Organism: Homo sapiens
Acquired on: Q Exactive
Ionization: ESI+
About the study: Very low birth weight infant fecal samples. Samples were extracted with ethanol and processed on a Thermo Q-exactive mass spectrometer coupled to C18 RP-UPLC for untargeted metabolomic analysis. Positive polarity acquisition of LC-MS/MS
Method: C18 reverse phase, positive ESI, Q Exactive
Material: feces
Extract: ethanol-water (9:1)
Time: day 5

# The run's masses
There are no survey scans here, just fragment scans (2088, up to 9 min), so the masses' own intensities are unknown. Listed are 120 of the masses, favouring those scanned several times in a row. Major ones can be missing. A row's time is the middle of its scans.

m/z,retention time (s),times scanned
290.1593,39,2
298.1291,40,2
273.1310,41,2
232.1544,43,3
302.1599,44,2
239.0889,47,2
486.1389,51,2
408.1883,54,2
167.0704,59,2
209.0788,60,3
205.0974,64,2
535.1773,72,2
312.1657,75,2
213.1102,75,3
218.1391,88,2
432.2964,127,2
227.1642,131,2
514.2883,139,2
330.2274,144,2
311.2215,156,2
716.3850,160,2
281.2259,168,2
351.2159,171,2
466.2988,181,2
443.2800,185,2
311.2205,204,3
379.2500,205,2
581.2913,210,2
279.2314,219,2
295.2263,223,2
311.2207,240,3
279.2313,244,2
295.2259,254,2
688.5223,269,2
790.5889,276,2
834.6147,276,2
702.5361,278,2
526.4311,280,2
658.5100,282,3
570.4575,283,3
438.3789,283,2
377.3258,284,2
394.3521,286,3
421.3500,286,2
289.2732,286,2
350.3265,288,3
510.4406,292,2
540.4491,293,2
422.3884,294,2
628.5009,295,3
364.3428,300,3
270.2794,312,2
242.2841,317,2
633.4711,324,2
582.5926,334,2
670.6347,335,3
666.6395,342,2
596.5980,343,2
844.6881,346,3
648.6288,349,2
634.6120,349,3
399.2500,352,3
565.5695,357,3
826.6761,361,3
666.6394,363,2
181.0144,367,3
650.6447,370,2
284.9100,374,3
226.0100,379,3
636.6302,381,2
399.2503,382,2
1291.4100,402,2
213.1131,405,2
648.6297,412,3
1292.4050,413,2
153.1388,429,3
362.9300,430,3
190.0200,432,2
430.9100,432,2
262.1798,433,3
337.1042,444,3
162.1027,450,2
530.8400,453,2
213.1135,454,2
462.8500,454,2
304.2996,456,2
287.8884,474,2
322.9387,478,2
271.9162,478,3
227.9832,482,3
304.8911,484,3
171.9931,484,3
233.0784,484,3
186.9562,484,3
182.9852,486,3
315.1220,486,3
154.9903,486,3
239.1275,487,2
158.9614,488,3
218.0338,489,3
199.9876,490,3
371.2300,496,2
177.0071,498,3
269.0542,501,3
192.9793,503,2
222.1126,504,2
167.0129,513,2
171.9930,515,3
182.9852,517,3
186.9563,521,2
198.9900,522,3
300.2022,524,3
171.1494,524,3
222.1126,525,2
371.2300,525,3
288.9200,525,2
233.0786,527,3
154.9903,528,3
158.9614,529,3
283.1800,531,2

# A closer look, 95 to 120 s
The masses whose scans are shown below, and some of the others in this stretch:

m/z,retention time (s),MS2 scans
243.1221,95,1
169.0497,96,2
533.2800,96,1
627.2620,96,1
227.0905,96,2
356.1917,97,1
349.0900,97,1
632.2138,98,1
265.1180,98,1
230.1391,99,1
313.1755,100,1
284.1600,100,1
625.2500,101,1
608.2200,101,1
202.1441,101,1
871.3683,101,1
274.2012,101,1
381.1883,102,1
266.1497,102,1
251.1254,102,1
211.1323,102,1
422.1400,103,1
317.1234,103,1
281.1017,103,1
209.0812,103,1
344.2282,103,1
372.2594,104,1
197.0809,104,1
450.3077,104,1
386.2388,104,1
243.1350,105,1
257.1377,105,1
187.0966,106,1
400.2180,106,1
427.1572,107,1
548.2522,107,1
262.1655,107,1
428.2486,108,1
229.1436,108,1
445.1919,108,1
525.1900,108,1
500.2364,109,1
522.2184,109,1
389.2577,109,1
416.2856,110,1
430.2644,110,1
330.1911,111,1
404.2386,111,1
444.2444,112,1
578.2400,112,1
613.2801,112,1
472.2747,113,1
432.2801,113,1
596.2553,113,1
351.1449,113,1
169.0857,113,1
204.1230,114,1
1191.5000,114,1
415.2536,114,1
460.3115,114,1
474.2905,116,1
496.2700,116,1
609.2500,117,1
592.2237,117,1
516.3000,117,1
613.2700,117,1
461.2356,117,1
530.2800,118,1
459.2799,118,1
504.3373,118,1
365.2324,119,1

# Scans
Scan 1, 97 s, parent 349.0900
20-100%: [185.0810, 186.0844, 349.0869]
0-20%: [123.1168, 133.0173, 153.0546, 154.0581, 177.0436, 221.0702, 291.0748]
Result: Small ions: 123.1168 C9H15+.

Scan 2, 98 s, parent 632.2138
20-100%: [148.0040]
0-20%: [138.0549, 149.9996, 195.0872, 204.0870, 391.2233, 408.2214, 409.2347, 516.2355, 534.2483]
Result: C26H43NNaO11S2+; most likely C26H43NO11S2 as [M+Na]+. No structure assigned. Class: Steroids and steroid derivatives.
Fragment ions: 138.0549: C7H8NO2+; 534.2483: C26H41NNaO7S+

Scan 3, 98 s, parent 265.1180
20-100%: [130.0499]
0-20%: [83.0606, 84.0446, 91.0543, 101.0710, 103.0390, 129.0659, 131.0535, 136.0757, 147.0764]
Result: Neutral formula C13H16N2O4 ([M+H]+); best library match Phenylacetylglutamine, SMILES NC(=O)CCC(NC(=O)Cc1ccccc1)C(=O)O. Class: Organic acids and derivatives > Carboxylic acids and derivatives.
Fragment ions: 83.0606: C4H7N2+; 84.0446: C4H6NO+; 91.0543: C7H7+ benzyl/tropylium; 101.0710: C4H9N2O+; 129.0659: C5H9N2O2+; 130.0499: C5H8NO3+ (*C(CCC(N)=O)C(=O)O); 136.0757: C8H10NO+ (*NC(=O)Cc1ccccc1); 147.0764: C5H11N2O3+ (*NC(CCC(N)=O)C(=O)O)

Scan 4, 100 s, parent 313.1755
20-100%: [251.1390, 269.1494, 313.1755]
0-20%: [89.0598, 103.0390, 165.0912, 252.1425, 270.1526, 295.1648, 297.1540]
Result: Formula C15H24N2O5 ([M+H]+), rings plus double bonds: 5. No structure assigned.
Fragment ions: 89.0598: C4H9O2+; 103.0390: C4H7O3+; 165.0912: C10H13O2+; 251.1390: C13H19N2O3+; 269.1494: C13H21N2O4+; 295.1648: C15H23N2O4+; 313.1755: C15H25N2O5+ (precursor)

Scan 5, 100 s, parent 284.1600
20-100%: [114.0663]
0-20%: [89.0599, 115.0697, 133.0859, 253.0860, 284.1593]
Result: The ion is C13H22N3O4+. This ion alone may not settle the call.
Fragment ions: 89.0599: C4H9O2+; 114.0663: C4H8N3O+; 284.1593: C13H22N3O4+ (precursor)

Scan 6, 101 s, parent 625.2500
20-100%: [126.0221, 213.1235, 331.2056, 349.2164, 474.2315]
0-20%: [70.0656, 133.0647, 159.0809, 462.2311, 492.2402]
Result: Small ions: 70.0656 C4H8N+. Commonly read as 70.0656 (proline immonium), though other structures fit.

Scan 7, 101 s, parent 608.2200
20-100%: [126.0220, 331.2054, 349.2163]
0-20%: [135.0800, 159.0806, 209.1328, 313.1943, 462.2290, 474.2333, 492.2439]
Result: C26H42NO11S2+; most likely C26H41NO11S2 as [M+H]+. No structure assigned. Class: Steroids and steroid derivatives.
Fragment ions: 126.0220: C2H8NO3S+; 135.0800: C9H11O+; 159.0806: C11H11O+; 209.1328: C16H17+; 313.1943: C24H25+; 331.2054: C24H27O+; 349.2163: C24H29O2+; 462.2290: C25H36NO5S+

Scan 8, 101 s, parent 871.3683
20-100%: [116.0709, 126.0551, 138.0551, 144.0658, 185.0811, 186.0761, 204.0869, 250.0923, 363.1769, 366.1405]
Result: Small ions: 144.0658 C6H10NO3+, 116.0709 C5H10NO2+.

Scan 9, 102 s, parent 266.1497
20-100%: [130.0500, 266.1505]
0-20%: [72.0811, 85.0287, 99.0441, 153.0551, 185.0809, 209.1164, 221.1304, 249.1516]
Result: Tentative formulas, best first: C13H20N3O3+, score 0.77. The first would be C13H19N3O3 as [M+H]+. Assuming C13H20N3O3+: peaks explained: 209.1164 C12H17O3+, 153.0551 C8H9O3+, 130.0500 C5H8NO3+, 99.0441 C5H7O2+, 85.0287 C4H5O2+, 72.0811 C4H10N+.

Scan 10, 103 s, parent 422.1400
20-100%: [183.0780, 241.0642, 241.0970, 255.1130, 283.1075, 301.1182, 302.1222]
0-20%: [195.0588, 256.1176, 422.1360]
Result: Ion formula probably C19H24N3O6S+. Class: Carboxylic acids and derivatives. This scan alone may not settle the call.
Fragment ions: 195.0588: C9H11N2OS+; 241.0970: C14H13N2O2+; 255.1130: C15H15N2O2+; 283.1075: C16H15N2O3+; 301.1182: C16H17N2O4+; 422.1360: C19H24N3O6S+ (precursor)

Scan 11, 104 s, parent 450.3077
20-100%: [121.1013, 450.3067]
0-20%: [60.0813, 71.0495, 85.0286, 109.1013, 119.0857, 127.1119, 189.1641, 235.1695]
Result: Tentative formulas, best first: C22H44NO8+, score 0.39. Small ions: 121.1013 C9H13+, 119.0857 C9H11+, 109.1013 C8H13+, 85.0286 C4H5O2+, 60.0813 C3H10N+. Commonly read as 85.0286 (the acylcarnitine marker), though other structures fit.

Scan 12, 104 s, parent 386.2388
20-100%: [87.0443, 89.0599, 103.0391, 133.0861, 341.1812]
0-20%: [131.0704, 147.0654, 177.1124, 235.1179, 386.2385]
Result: C16H36NO9+; most likely C16H32O9 as [M+NH4]+. No structure assigned.
Fragment ions: 87.0443: C4H7O2+; 89.0599: C4H9O2+; 103.0391: C4H7O3+; 131.0704: C6H11O3+; 133.0861: C6H13O3+; 147.0654: C6H11O4+; 177.1124: C8H17O4+; 341.1812: C14H29O9+; 386.2385: C16H36NO9+ (precursor)
Structure candidates for C16H32O9 [M+NH4]+, most likely first: CCOC(=O)COCCOCCOCCOCCOCCOCCO (14%); other (86%)

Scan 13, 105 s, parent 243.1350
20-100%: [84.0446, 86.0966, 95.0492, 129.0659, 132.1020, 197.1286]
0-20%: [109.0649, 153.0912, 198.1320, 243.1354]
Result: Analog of Pyroglutamylvaline (CC(C)C(NC(=O)C1CCC(=O)N1)C(=O)O); mass difference +14.0157, +CH2. That gives C11H18N2O4 ([M+H]+). The scaffold is a hypothesis.
Fragment ions: 84.0446: C4H6NO+; 86.0966: C5H12N+; 129.0659: C5H9N2O2+; 132.1020: C6H14NO2+; 197.1286: C10H17N2O2+; 243.1354: C11H19N2O4+ (precursor)

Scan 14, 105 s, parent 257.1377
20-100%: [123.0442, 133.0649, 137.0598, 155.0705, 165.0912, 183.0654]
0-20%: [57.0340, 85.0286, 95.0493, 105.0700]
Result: C13H21O5+; most likely C13H20O5 as [M+H]+. No structure assigned.
Fragment ions: 57.0340: C3H5O+; 85.0286: C4H5O2+; 95.0493: C6H7O+; 105.0700: C8H9+; 123.0442: C7H7O2+; 133.0649: C9H9O+; 137.0598: C8H9O2+; 155.0705: C8H11O3+; 165.0912: C10H13O2+; 183.0654: C9H11O4+

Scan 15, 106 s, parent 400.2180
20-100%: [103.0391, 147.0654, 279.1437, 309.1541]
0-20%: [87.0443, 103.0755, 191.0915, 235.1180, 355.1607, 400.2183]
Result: C16H34NO10+; most likely C16H30O10 as [M+NH4]+. No structure assigned. Class: Carboxylic acids and derivatives.
Fragment ions: 87.0443: C4H7O2+; 103.0391: C4H7O3+; 103.0755: C5H11O2+; 147.0654: C6H11O4+; 191.0915: C8H15O5+; 235.1180: C10H19O6+; 279.1437: C12H23O7+; 309.1541: C13H25O8+; 355.1607: C14H27O10+; 400.2183: C16H34NO10+ (precursor)
Structure candidates for C16H30O10 [M+NH4]+, most likely first: COC(=O)CCOCCOCCOCCOCCOCCOCC(=O)O (14%); CCOC(=O)COCCOCCOCCOCCOCCOCC(=O)O (in silico) (11%); other (75%)

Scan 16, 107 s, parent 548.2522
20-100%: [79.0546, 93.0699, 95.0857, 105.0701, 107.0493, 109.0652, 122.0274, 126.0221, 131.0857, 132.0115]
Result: Tentative formulas, best first: C25H42NO10S+, score 0.29. Small ions: 131.0857 C10H11+, 105.0701 C8H9+, 95.0857 C7H11+, 93.0699 C7H9+, 79.0546 C6H7+.

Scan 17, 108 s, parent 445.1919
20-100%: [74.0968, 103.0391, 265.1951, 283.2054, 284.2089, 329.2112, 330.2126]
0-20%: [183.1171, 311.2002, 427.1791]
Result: Mass differences fit H2O to 427.1791. Small ions: 103.0391 C4H7O3+, 74.0968 C4H12N+.

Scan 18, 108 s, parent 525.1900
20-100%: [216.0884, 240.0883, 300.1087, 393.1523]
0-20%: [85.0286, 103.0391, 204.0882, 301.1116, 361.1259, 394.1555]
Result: [M+H]+ of C21H28N6O10; best candidate, uncertain: COC(=O)NC(C(=O)OC)C(O)Cc1c(C)nc2n(C)c3c(ncn3C3OC(CO)C(O)C3O)c(=O)n12.
Fragment ions: 85.0286: C4H5O2+; 103.0391: C4H7O3+; 393.1523: C16H21N6O6+
Structure candidates for C21H28N6O10 [M+H]+, most likely first: COC(=O)NC(C(=O)OC)C(O)Cc1c(C)nc2n(C)c3c(ncn3C3OC(CO)C(O)C3O)c(=O)n12 (57%); other (43%)

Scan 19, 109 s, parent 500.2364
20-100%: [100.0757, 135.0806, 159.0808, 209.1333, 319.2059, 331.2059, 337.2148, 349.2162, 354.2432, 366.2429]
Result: No confident match or formula.

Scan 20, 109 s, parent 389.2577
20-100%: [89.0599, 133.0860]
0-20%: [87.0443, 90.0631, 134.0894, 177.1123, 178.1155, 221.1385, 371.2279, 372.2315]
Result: Likely Octaethylene glycol, OCCOCCOCCOCCOCCOCCOCCOCCO (C16H34O9, [M+NH4]+). Class: Organooxygen compounds. What was isolated is the M+1 isotope of that ion.

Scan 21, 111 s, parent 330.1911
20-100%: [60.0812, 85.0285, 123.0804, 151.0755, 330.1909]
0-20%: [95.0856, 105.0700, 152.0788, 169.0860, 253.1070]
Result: Lipid: CAR 9:2;O2 (C16H27NO6, [M+H]+). The places of the oxygens and of any double bond are not determined.
Fragment ions: 60.0812: C3H10N+; 85.0285: C4H5O2+; 95.0856: C7H11+; 105.0700: C8H9+; 123.0804: C8H11O+; 151.0755: C9H11O2+; 169.0860: C9H13O3+; 253.1070: C13H17O5+; 330.1909: C16H28NO6+ (precursor)

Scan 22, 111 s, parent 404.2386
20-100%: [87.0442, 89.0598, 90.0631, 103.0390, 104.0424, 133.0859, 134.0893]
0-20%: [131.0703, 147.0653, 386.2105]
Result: Small ions: 103.0390 C4H7O3+, 89.0598 C4H9O2+, 87.0442 C4H7O2+. Commonly read as 89.0598 (polyethylene glycol unit), though other structures fit.

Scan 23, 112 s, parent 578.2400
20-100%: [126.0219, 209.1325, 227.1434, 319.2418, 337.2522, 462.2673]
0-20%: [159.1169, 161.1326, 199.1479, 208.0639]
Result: Tentatively 3-Sulfocholyltaurine, CC(CCC(=O)NCCS(=O)(=O)O)C1CCC2C3C(O)CC4CC(OS(=O)(=O)O)CCC4(C)C3CC(O)C12C or a related isomer (C26H45NO10S2, [M+H-H2O]+). Class: Steroids and steroid derivatives.
Fragment ions: 126.0219: C2H8NO3S+; 159.1169: C12H15+; 161.1326: C12H17+; 199.1479: C15H19+; 208.0639: C7H14NO4S+; 209.1325: C16H17+; 227.1434: C16H19O+; 319.2418: C24H31+; 337.2522: C24H33O+
Structure candidates, most likely first: 3-Sulfocholyltaurine, CC(CCC(=O)NCCS(=O)(=O)O)C1CCC2C3C(O)CC4CC(OS(=O)(=O)O)CCC4(C)C3CC(O)C12C as [M+H-H2O]+ (20%); CC(CCC(=O)NCCS(=O)(=O)O)C1CCC2C3C(OS(=O)(=O)O)CC4CC(O)CCC4(C)C3CC(O)C12C as [M+H-H2O]+ (7%); CC(CCC(=O)NCCS(=O)(=O)O)C1CCC2C3C(O)C=C4CC(OS(=O)(=O)O)CCC4(C)C3CCC12C as [M+H]+ (6%); other (67%)

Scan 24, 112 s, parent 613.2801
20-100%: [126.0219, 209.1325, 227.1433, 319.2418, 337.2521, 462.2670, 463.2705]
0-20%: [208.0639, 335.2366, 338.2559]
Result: Elutes with scan 23, and the two masses fit one molecule, C26H45NO10S2, as [M+H-H2O]+ there and [M+NH4]+ here. Tentatively 3-Sulfocholyltaurine, CC(CCC(=O)NCCS(=O)(=O)O)C1CCC2C3C(O)CC4CC(OS(=O)(=O)O)CCC4(C)C3CC(O)C12C or a related isomer (C26H45NO10S2, [M+NH4]+). Class: Steroids and steroid derivatives.
Fragment ions: 126.0219: C2H8NO3S+; 208.0639: C7H14NO4S+; 227.1433: C16H19O+
Structure candidates for C26H45NO10S2 [M+NH4]+, most likely first: 3-Sulfocholyltaurine, CC(CCC(=O)NCCS(=O)(=O)O)C1CCC2C3C(O)CC4CC(OS(=O)(=O)O)CCC4(C)C3CC(O)C12C (21%); CC(CCC(=O)NCCS(=O)(=O)O)C1CCC2C3C(OS(=O)(=O)O)CC4CC(O)CCC4(C)C3CC(O)C12C (10%); other (69%)

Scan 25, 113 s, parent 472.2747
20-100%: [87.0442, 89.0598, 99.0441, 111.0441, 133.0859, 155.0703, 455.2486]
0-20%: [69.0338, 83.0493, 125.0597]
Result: C20H42NO11+; most likely C20H38O11 as [M+NH4]+. No structure assigned.
Fragment ions: 69.0338: C4H5O+; 83.0493: C5H7O+; 87.0442: C4H7O2+; 89.0598: C4H9O2+; 99.0441: C5H7O2+; 111.0441: C6H7O2+; 125.0597: C7H9O2+; 133.0859: C6H13O3+; 155.0703: C8H11O3+; 455.2486: C20H39O11+

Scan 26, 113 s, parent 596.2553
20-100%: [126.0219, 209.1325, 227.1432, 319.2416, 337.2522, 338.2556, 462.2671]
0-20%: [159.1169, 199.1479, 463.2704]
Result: Elutes with scan 23, and the two masses fit one molecule, C26H45NO10S2, as [M+H-H2O]+ there and [M+H]+ here. Tentatively 3-Sulfocholyltaurine, CC(CCC(=O)NCCS(=O)(=O)O)C1CCC2C3C(O)CC4CC(OS(=O)(=O)O)CCC4(C)C3CC(O)C12C or a related isomer (C26H45NO10S2, [M+H]+). Class: Steroids and steroid derivatives.
Fragment ions: 126.0219: C2H8NO3S+; 159.1169: C12H15+; 199.1479: C15H19+; 209.1325: C16H17+; 227.1432: C16H19O+; 319.2416: C24H31+; 337.2522: C24H33O+
Structure candidates for C26H45NO10S2 [M+H]+, most likely first: 3-Sulfocholyltaurine, CC(CCC(=O)NCCS(=O)(=O)O)C1CCC2C3C(O)CC4CC(OS(=O)(=O)O)CCC4(C)C3CC(O)C12C (40%); CC(CCC(=O)NCCS(=O)(=O)O)C1CCC2C3C(OS(=O)(=O)O)CC4CC(O)CCC4(C)C3CC(O)C12C (13%); CC(CCC(=O)NCCS(=O)(=O)O)C1CCC2C3C(OS(=O)(=O)O)C(O)C4CC(O)CCC4(C)C3CCC12C (6%); other (41%)

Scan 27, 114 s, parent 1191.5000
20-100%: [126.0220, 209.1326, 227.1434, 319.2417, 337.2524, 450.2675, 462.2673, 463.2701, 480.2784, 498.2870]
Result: Elutes with scan 23, and the two masses fit one molecule, C26H45NO10S2, as [M+H-H2O]+ there and [2M+H]+ here. Without that clue: Unknown.

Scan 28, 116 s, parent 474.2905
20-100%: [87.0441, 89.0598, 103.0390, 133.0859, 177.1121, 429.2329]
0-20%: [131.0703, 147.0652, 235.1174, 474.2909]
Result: C20H44NO11+; most likely C20H40O11 as [M+NH4]+. No structure assigned.
Fragment ions: 87.0441: C4H7O2+; 89.0598: C4H9O2+; 103.0390: C4H7O3+; 131.0703: C6H11O3+; 133.0859: C6H13O3+; 147.0652: C6H11O4+; 177.1121: C8H17O4+; 235.1174: C10H19O6+; 429.2329: C18H37O11+; 474.2909: C20H44NO11+ (precursor)
Structure candidates for C20H40O11 [M+NH4]+, most likely first: CCOC(=O)COCCOCCOCCOCCOCCOCCOCCOCCO (in silico) (19%); other (81%)

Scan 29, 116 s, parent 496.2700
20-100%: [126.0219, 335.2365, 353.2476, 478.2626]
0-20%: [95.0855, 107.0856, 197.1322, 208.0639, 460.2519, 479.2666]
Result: The ion is C26H42NO6S+. Class: Steroids and steroid derivatives.
Fragment ions: 95.0855: C7H11+; 107.0856: C8H11+; 126.0219: C2H8NO3S+; 197.1322: C15H17+; 208.0639: C7H14NO4S+; 335.2365: C24H31O+; 353.2476: C24H33O2+; 460.2519: C26H38NO4S+; 478.2626: C26H40NO5S+
Structure candidates for C26H41NO6S [M+H]+, most likely first: CC(CCC(=O)NCCS(=O)(=O)O)C1CCC2C3C(=O)C=C4CC(O)CCC4(C)C3CCC12C (in silico) (4%); CC(CCC(=O)NCCS(=O)(=O)O)C1CCC2C3=CCC4CC(O)CCC4(C)C3CC(=O)C21C (in silico) (4%); CC(CCC(=O)NCCS(=O)(=O)O)C1CCC2C3=C(C(=O)CC21C)C1(C)CCC(O)CC1CC3 (in silico) (3%); other (89%)

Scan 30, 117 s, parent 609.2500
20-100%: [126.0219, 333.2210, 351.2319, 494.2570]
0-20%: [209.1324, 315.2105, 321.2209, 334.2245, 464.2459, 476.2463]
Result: C26H45N2O10S2+; most likely C26H41NO10S2 as [M+NH4]+. No structure assigned. Class: Steroids and steroid derivatives.
Fragment ions: 126.0219: C2H8NO3S+; 494.2570: C23H44NO6S2+

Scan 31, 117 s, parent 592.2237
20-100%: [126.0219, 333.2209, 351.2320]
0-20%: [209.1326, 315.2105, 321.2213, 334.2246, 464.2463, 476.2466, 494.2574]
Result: Appears at about the same time as scan 30, and together they fit one molecule, C26H41NO10S2, as [M+NH4]+ there and [M+H]+ here. So this ion is probably C26H42NO10S2+.
Fragment ions: 126.0219: C2H8NO3S+; 209.1326: C16H17+; 315.2105: C24H27+; 321.2213: C23H29O+; 333.2209: C24H29O+; 351.2320: C24H31O2+; 494.2574: C26H40NO6S+

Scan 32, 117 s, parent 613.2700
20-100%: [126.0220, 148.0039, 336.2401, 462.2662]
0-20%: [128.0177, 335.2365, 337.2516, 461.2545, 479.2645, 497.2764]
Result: Unknown.

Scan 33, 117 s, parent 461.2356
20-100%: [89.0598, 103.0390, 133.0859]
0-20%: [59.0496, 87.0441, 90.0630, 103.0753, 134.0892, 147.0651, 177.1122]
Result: Small ions: 103.0390 C4H7O3+, 89.0598 C4H9O2+, 87.0441 C4H7O2+, 59.0496 C3H7O+. Commonly read as 89.0598 (polyethylene glycol unit), though other structures fit.

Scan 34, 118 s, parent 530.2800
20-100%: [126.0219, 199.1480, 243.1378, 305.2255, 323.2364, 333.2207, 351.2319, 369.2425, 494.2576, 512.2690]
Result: C26H44NO8S+; most likely C26H43NO8S as [M+H]+. No structure assigned. This scan alone may not settle the call.
Fragment ions: 126.0219: C2H8NO3S+; 199.1480: C15H19+; 243.1378: C16H19O2+; 305.2255: C23H29+; 323.2364: C23H31O+; 333.2207: C24H29O+; 351.2319: C24H31O2+; 369.2425: C24H33O3+; 494.2576: C26H40NO6S+; 512.2690: C26H42NO7S+

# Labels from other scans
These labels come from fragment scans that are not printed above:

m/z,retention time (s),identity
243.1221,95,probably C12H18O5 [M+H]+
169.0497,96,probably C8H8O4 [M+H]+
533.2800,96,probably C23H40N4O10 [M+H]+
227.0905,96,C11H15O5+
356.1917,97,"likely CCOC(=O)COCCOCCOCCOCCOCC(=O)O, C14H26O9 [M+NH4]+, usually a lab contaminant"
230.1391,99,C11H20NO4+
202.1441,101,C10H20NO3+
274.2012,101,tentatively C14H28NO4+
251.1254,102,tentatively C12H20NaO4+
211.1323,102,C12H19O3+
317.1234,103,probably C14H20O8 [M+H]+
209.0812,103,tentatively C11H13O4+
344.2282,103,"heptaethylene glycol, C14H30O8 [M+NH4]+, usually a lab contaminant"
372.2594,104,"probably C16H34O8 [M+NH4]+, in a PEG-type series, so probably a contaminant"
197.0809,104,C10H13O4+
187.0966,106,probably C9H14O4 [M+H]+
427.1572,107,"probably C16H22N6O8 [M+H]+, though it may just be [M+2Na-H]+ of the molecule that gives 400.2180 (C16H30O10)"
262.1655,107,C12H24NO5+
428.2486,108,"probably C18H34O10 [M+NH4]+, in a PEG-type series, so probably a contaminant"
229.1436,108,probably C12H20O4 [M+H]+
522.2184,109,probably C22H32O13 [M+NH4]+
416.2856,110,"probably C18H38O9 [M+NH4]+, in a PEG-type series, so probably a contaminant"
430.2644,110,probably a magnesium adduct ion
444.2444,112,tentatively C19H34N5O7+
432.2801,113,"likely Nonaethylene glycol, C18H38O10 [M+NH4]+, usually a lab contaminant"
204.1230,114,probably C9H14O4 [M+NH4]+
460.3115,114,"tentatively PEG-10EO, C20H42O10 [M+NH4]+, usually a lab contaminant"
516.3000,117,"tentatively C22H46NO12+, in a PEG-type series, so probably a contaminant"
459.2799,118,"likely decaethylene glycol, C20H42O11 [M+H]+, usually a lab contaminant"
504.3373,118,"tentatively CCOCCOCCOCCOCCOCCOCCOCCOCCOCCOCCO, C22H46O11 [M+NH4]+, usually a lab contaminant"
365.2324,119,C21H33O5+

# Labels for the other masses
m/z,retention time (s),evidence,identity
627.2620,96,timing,probably [M+NH4]+ of the molecule that gives 632.2138 (C26H43NO11S2)
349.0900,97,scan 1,no label
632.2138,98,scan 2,probably C26H43NO11S2 [M+Na]+
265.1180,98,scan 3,"putatively Phenylacetylglutamine, C13H16N2O4 [M+H]+"
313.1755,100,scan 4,probably C15H24N2O5 [M+H]+
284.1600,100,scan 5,probably C13H22N3O4+
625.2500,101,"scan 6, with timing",probably [M+NH4]+ of the molecule that gives 608.2200 (C26H41NO11S2)
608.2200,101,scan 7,probably C26H41NO11S2 [M+H]+
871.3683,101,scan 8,no label
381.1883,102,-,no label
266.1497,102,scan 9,no label
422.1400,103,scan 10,tentatively C19H24N3O6S+
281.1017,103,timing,probably [M+H-2H2O]+ of the molecule that gives 317.1234 (C14H20O8)
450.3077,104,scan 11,no label
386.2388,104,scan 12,probably C16H32O9 [M+NH4]+
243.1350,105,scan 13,probably C11H18N2O4 [M+H]+
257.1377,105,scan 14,probably C13H20O5 [M+H]+
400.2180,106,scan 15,probably C16H30O10 [M+NH4]+
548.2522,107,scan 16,no label
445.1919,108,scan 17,no label
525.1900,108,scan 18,"tentatively COC(=O)NC(C(=O)OC)C(O)Cc1c(C)nc2n(C)c3c(ncn3C3OC(CO)C(O)C3O)c(=O)n12, C21H28N6O10 [M+H]+"
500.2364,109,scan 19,no label
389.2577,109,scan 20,perhaps an isotope peak of C16H38NO9+
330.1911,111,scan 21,"CAR 9:2;O2, C16H27NO6 [M+H]+"
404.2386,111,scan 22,no label
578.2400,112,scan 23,"tentatively 3-Sulfocholyltaurine or an isomer, C26H45NO10S2 [M+H-H2O]+"
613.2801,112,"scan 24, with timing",probably [M+NH4]+ of the molecule that gives 596.2553 (tentatively 3-Sulfocholyltaurine or an isomer)
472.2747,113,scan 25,"probably C20H38O11 [M+NH4]+, in a PEG-type series, so probably a contaminant"
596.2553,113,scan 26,"tentatively 3-Sulfocholyltaurine or an isomer, C26H45NO10S2 [M+H]+"
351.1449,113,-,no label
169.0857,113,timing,probably [M+H-H2O]+ of the molecule that gives 204.1230 (C9H14O4)
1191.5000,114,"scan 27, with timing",probably [2M+H]+ of the molecule that gives 596.2553 (tentatively 3-Sulfocholyltaurine or an isomer)
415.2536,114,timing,"probably [M+H]+ of the molecule that gives 432.2801 (likely Nonaethylene glycol), usually a lab contaminant"
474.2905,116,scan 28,probably C20H40O11 [M+NH4]+
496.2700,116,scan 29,C26H42NO6S+
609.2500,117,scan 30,probably C26H41NO10S2 [M+NH4]+
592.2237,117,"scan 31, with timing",probably [M+H]+ of the molecule that gives 609.2500 (C26H41NO10S2)
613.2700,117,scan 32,no label
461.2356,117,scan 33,no label
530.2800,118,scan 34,probably C26H43NO8S [M+H]+

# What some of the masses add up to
- At 98 s, 2 masses probably come from one molecule, C26H43NO11S2: 632.2138 [M+Na]+ and 627.2620 [M+NH4]+.
- At 101 s, 2 masses probably come from one molecule, C26H41NO11S2: 608.2200 [M+H]+ and 625.2500 [M+NH4]+.
- At 103 s, 2 masses probably come from one molecule, C14H20O8: 317.1234 [M+H]+ and 281.1017 [M+H-2H2O]+.
- At 113 s, 2 masses probably come from one molecule, likely Nonaethylene glycol (C18H38O10), usually a lab contaminant: 432.2801 [M+NH4]+ and 415.2536 [M+H]+.
- At 113 s, 3 masses probably come from one molecule, tentatively 3-Sulfocholyltaurine or an isomer (C26H45NO10S2): 596.2553 [M+H]+, 613.2801 [M+NH4]+ and 1191.5000 [2M+H]+.
- At 114 s, 2 masses probably come from one molecule, C9H14O4: 204.1230 [M+NH4]+ and 169.0857 [M+H-H2O]+.
- At 117 s, 2 masses probably come from one molecule, C26H41NO10S2: 609.2500 [M+NH4]+ and 592.2237 [M+H]+.